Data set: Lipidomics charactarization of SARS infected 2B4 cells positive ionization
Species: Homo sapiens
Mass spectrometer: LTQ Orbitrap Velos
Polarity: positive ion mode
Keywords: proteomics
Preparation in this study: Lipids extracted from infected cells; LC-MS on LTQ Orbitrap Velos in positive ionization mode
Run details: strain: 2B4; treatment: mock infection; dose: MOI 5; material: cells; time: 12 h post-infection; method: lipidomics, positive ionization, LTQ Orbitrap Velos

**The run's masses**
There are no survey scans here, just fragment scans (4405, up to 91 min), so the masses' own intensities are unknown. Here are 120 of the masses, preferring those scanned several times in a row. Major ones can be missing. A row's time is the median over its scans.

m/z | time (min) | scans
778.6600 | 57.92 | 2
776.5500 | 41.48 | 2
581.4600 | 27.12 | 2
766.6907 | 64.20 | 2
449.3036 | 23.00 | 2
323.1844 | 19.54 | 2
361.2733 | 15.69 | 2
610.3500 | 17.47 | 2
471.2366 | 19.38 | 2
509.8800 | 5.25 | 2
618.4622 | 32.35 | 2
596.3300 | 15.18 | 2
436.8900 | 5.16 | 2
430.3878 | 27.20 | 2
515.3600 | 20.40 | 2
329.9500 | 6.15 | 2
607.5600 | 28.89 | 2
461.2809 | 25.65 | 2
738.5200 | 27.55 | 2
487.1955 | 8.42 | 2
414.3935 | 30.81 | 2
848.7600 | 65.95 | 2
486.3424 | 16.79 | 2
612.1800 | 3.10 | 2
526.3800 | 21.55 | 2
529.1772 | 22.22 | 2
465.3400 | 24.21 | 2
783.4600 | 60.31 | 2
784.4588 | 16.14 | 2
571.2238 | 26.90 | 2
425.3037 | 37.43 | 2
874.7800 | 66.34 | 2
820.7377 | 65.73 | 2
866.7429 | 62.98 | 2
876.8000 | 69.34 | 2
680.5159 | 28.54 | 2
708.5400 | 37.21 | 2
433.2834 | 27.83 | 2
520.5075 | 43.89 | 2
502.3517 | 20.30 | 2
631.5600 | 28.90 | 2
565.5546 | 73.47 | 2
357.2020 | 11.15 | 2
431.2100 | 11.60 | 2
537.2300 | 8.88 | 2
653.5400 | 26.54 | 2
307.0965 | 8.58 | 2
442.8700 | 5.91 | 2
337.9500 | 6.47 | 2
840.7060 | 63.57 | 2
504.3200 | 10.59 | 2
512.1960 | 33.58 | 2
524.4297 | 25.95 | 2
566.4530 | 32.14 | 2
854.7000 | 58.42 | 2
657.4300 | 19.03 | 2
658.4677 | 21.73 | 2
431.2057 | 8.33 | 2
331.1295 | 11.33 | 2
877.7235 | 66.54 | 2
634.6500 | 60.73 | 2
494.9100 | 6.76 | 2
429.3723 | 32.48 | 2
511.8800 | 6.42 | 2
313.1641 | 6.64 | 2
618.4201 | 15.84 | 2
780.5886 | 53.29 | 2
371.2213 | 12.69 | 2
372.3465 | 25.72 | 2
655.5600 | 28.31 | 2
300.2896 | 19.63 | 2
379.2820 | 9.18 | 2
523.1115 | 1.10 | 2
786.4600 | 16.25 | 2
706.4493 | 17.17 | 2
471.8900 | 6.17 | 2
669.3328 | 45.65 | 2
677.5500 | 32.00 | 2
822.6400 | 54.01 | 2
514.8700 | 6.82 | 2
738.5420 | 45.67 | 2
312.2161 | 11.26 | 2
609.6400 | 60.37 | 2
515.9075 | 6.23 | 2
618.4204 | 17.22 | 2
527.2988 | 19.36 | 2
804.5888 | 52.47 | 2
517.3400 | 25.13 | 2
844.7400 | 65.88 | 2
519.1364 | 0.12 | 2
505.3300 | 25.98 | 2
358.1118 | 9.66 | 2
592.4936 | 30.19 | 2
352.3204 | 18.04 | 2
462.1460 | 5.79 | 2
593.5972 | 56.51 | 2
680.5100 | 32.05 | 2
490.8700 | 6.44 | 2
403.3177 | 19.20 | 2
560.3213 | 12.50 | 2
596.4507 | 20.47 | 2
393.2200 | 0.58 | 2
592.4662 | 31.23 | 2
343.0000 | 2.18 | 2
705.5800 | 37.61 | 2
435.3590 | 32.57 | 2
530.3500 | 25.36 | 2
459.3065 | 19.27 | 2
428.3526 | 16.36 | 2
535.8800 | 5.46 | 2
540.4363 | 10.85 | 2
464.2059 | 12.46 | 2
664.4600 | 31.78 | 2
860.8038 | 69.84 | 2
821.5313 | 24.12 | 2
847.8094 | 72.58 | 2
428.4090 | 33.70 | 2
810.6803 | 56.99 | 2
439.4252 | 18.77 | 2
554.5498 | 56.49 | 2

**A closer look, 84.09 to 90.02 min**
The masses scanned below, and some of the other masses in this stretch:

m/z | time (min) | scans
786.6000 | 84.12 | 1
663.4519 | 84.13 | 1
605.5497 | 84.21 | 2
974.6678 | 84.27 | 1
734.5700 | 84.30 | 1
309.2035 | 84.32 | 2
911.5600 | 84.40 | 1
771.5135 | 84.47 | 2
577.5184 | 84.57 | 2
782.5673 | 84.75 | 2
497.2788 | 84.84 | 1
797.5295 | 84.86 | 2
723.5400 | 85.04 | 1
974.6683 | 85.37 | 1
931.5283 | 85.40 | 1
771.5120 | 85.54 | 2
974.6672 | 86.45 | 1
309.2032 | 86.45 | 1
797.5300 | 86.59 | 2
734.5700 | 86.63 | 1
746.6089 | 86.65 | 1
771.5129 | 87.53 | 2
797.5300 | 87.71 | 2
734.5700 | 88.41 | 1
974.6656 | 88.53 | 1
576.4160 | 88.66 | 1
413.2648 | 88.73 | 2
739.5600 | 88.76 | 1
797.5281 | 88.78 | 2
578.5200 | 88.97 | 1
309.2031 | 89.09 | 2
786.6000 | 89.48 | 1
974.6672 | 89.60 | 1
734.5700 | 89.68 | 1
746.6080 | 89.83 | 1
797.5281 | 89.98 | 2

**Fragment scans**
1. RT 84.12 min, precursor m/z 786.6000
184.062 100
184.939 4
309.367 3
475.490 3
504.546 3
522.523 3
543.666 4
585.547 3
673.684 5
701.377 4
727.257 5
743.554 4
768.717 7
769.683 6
Ion formula probably C44H85NO8P+. Much of the strong signal is not assigned to this ion.

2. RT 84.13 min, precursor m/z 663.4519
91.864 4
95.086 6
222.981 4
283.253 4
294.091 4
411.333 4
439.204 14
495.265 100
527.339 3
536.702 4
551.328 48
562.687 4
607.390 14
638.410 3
[M+H]+ of C42H63O4P; probably Tris(2,4-di-tert-butylphenyl)phosphate, CC(C)(C)c1ccc(OP(=O)(Oc2ccc(C(C)(C)C)cc2C(C)(C)C)Oc2ccc(C(C)(C)C)cc2C(C)(C)C)c(C(C)(C)C)c1 or a near isomer. Likely class: Organic phosphoric acids and derivatives.
Chance of each structure for C42H63O4P [M+H]+:
Tris(2,4-di-tert-butylphenyl)phosphate, CC(C)(C)c1ccc(OP(=O)(Oc2ccc(C(C)(C)C)cc2C(C)(C)C)Oc2ccc(C(C)(C)C)cc2C(C)(C)C)c(C(C)(C)C)c1 (42%)
tris(3,5-ditert-butylphenyl) phosphate, CC(C)(C)c1cc(OP(=O)(Oc2cc(C(C)(C)C)cc(C(C)(C)C)c2)Oc2cc(C(C)(C)C)cc(C(C)(C)C)c2)cc(C(C)(C)C)c1 (4%)
other (54%)
Fragment ions:
95.086 C7H11+
439.204 C26H32O4P+
495.265 C30H40O4P+
551.328 C34H48O4P+
607.390 C38H56O4P+ (loss of C4H8)

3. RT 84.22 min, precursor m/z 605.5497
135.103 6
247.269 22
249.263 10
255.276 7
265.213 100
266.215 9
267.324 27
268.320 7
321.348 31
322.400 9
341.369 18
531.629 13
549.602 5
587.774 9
Ion formula probably C39H73O4+. Much of the strong signal is not assigned to this ion.

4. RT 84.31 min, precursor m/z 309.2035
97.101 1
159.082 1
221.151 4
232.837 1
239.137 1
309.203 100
Likely formula C16H30O4 ([M+Na]+, ion C16H30NaO4+).
Fragment ions:
97.101 C7H13+
221.151 C12H22NaO2+ (loss of C4H8O2)
309.203 precursor

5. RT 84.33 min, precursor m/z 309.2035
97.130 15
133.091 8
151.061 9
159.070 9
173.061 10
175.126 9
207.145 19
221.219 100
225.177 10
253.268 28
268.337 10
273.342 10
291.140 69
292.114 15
Ion formula probably C16H30NaO4+. This scan alone may not settle the call. Much of the strong signal is not assigned to this ion.

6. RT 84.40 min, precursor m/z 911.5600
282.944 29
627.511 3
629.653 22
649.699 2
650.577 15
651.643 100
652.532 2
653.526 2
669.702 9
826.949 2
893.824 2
Tentatively the lipid PI 38:3 (C47H85O13P, [M+Na]+). This scan alone may not settle the call.

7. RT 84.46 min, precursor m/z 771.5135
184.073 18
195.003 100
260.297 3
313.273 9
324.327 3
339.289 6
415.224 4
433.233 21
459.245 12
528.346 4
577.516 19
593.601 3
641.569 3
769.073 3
Ion formula probably C40H77NaO10P+.
Fragment ions:
195.003 C3H9NaO6P+
313.273 C19H37O3+
339.289 C21H39O3+

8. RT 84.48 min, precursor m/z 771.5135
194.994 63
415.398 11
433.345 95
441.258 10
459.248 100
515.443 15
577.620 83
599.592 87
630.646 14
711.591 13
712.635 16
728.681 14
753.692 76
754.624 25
Ion formula probably C40H77NaO10P+.

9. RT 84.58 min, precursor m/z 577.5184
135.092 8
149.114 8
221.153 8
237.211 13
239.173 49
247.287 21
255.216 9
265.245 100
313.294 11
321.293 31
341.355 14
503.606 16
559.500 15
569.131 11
Ion formula C37H69O4+; adduct and structure open. This scan alone may not settle the call. Much of the strong signal is not assigned to this ion.

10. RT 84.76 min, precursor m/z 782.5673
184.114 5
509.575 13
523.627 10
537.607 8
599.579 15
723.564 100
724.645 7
Ion formula probably C44H81NO8P+.

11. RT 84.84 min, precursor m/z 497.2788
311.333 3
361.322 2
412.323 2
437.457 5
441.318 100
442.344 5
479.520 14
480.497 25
Ion formula C28H43NaO4P+; adduct and structure open. Another ion of the same compound would help confirm this. Much of the strong signal is not assigned to this ion.

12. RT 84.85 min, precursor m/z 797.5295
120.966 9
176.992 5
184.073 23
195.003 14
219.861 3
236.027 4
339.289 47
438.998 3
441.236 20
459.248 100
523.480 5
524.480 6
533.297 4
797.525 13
Likely formula C42H79O10P ([M+Na]+, ion C42H79NaO10P+). Likely class: Glycerophospholipids.
Fragment ions:
176.992 C3H7NaO5P+
195.003 C3H9NaO6P+
339.289 C21H39O3+
441.236 C21H39NaO6P+
459.248 C21H41NaO7P+
797.525 precursor

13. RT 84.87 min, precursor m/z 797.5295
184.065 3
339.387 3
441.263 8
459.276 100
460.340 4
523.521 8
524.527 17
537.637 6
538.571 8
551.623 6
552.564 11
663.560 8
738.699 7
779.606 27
Ion formula probably C42H79NaO10P+. This scan alone may not settle the call.

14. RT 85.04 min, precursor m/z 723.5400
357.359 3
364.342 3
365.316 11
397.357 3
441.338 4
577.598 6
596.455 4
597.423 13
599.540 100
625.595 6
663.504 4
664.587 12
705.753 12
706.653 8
Ranked ion formulas (unconfirmed): C39H77N2NaO6P+, score 0.19.

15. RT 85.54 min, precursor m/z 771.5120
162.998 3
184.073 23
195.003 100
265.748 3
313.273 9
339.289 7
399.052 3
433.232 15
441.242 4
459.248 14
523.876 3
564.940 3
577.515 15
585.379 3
Ion formula probably C40H77NaO10P+.
Fragment ions:
195.003 C3H9NaO6P+
313.273 C19H37O3+
339.289 C21H39O3+
433.232 C19H39NaO7P+
459.248 C21H41NaO7P+
577.515 C35H70NaO4+

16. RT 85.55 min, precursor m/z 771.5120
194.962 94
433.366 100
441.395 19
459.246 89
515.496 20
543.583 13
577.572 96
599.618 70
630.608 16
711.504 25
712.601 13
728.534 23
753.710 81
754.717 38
Ion formula probably C40H77NaO10P+.

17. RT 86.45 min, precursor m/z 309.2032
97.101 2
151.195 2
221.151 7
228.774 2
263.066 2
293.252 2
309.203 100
Likely formula C16H30O4 ([M+Na]+, ion C16H30NaO4+).
Chance of each structure for C16H30O4 [M+Na]+:
2,2,4-Trimethyl-1,3-pentadienol diisobutyrate, CC(C)C(=O)OCC(C)(C)C(OC(=O)C(C)C)C(C)C (33%)
2,4,4-trimethylpentane-1,3-diyl bis(2-methylpropanoate), CC(C)C(=O)OCC(C)C(OC(=O)C(C)C)C(C)(C)C (6%)
other (61%)
Fragment ions:
97.101 C7H13+
221.151 C12H22NaO2+ (loss of C4H8O2)
309.203 precursor

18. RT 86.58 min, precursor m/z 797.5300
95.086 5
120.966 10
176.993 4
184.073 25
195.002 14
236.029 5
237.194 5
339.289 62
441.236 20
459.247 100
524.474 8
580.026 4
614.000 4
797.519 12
Likely formula C42H79O10P ([M+Na]+, ion C42H79NaO10P+). Likely class: Glycerophospholipids.
Fragment ions:
95.086 C7H11+
176.993 C3H7NaO5P+
195.002 C3H9NaO6P+
339.289 C21H39O3+
441.236 C21H39NaO6P+
459.247 C21H41NaO7P+

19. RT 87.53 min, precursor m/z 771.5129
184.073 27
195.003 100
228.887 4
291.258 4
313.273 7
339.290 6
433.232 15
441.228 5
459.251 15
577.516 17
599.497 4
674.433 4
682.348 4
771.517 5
Ion formula probably C40H77NaO10P+.
Fragment ions:
195.003 C3H9NaO6P+
313.273 C19H37O3+
339.290 C21H39O3+
433.232 C19H39NaO7P+
459.251 C23H40O7P+
771.517 precursor

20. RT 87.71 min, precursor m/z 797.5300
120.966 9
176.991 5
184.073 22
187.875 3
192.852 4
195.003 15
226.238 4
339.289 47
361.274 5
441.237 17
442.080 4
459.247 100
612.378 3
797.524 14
Ion formula probably C42H79NaO10P+.
Fragment ions:
176.991 C3H7NaO5P+
195.003 C3H9NaO6P+
339.289 C21H39O3+
361.274 C23H37O3+
441.237 C21H39NaO6P+
459.247 C21H41NaO7P+
797.524 precursor

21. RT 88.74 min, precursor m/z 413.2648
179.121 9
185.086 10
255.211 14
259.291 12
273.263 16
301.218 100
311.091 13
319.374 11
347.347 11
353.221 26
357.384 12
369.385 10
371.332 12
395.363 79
Ion formula probably C24H38NaO4+. Another ion of the same compound would help confirm this.

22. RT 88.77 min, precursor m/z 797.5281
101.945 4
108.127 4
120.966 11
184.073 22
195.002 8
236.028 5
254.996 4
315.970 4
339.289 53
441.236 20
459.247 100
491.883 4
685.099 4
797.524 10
Likely formula C42H79O10P ([M+Na]+, ion C42H79NaO10P+). Likely class: Glycerophospholipids.
Fragment ions:
195.002 C3H9NaO6P+
339.289 C21H39O3+
441.236 C21H39NaO6P+
459.247 C21H41NaO7P+
797.524 precursor

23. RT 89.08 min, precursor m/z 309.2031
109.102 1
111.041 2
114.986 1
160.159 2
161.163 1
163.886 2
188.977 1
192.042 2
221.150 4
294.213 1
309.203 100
Likely formula C16H30O4 ([M+Na]+, ion C16H30NaO4+).

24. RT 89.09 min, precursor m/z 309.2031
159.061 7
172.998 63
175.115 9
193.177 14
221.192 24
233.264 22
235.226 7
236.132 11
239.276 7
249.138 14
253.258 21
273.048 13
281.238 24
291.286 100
Ion formula probably C16H30NaO4+. This scan alone may not settle the call. Much of the strong signal is not assigned to this ion.

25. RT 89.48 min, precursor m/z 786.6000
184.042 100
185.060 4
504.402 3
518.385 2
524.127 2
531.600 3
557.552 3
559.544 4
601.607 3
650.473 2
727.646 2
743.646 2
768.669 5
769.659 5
Ion formula probably C44H85NO8P+.

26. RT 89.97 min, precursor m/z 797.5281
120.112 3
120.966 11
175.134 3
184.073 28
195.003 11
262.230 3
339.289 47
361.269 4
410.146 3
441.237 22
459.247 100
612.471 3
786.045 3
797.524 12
Likely formula C42H79O10P ([M+Na]+, ion C42H79NaO10P+). Likely class: Glycerophospholipids.
Fragment ions:
195.003 C3H9NaO6P+
339.289 C21H39O3+
441.237 C21H39NaO6P+
459.247 C21H41NaO7P+
797.524 precursor

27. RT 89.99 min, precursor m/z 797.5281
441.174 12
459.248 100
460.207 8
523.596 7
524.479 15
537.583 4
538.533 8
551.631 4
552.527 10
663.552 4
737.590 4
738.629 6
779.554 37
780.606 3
Ion formula probably C42H79NaO10P+.
Fragment ions:
459.248 C21H41NaO7P+
552.527 C39H68O+•

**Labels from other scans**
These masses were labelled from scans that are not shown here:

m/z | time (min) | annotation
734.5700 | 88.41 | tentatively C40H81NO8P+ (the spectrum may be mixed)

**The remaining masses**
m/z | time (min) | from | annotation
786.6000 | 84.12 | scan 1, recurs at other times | tentatively C44H85NO8P+ (the spectrum may be mixed) (perhaps background, or a peak's tail)
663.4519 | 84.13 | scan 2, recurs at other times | likely Tris(2,4-di-tert-butylphenyl)phosphate or an isomer, C42H63O4P [M+H]+, usually a lab contaminant (perhaps background, or a peak's tail)
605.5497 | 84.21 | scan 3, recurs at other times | tentatively C39H73O4+ (the spectrum may be mixed) (perhaps background, or a peak's tail)
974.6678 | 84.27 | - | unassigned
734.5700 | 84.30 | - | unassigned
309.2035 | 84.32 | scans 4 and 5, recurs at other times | probably C16H30O4 [M+Na]+ (perhaps background, or a peak's tail)
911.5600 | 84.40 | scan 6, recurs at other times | tentatively PI 38:3, C47H85O13P [M+Na]+ (perhaps background, or a peak's tail)
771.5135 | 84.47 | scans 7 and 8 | tentatively C40H77NaO10P+
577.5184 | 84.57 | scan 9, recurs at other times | probably C37H69O4+ (the spectrum may be mixed) (perhaps background, or a peak's tail)
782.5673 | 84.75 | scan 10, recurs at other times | tentatively C44H81NO8P+ (perhaps background, or a peak's tail)
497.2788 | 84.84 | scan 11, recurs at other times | probably C28H43NaO4P+ (the spectrum may be mixed) (perhaps background, or a peak's tail)
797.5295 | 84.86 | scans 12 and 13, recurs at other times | probably C42H79O10P [M+Na]+ (perhaps background, or a peak's tail)
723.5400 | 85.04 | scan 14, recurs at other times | unassigned (perhaps background, or a peak's tail)
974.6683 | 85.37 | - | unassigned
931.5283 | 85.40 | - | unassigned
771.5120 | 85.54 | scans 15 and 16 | tentatively C40H77NaO10P+
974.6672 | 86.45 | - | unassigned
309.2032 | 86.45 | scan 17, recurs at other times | probably C16H30O4 [M+Na]+ (perhaps background, or a peak's tail)
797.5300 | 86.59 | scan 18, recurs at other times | probably C42H79O10P [M+Na]+ (perhaps background, or a peak's tail)
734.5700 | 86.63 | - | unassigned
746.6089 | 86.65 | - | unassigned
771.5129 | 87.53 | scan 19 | tentatively C40H77NaO10P+
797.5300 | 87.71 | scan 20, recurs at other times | tentatively C42H79NaO10P+ (perhaps background, or a peak's tail)
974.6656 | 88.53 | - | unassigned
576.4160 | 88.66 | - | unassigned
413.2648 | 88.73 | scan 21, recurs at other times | tentatively C24H38NaO4+ (perhaps background, or a peak's tail)
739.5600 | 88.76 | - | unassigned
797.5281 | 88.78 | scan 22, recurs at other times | probably C42H79O10P [M+Na]+ (perhaps background, or a peak's tail)
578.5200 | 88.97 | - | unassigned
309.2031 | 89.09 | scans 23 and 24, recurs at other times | probably C16H30O4 [M+Na]+ (perhaps background, or a peak's tail)
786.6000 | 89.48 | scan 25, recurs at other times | tentatively C44H85NO8P+ (perhaps background, or a peak's tail)
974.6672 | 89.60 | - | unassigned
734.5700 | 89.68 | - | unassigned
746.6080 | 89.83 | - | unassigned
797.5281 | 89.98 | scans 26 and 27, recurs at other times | probably C42H79O10P [M+Na]+ (perhaps background, or a peak's tail)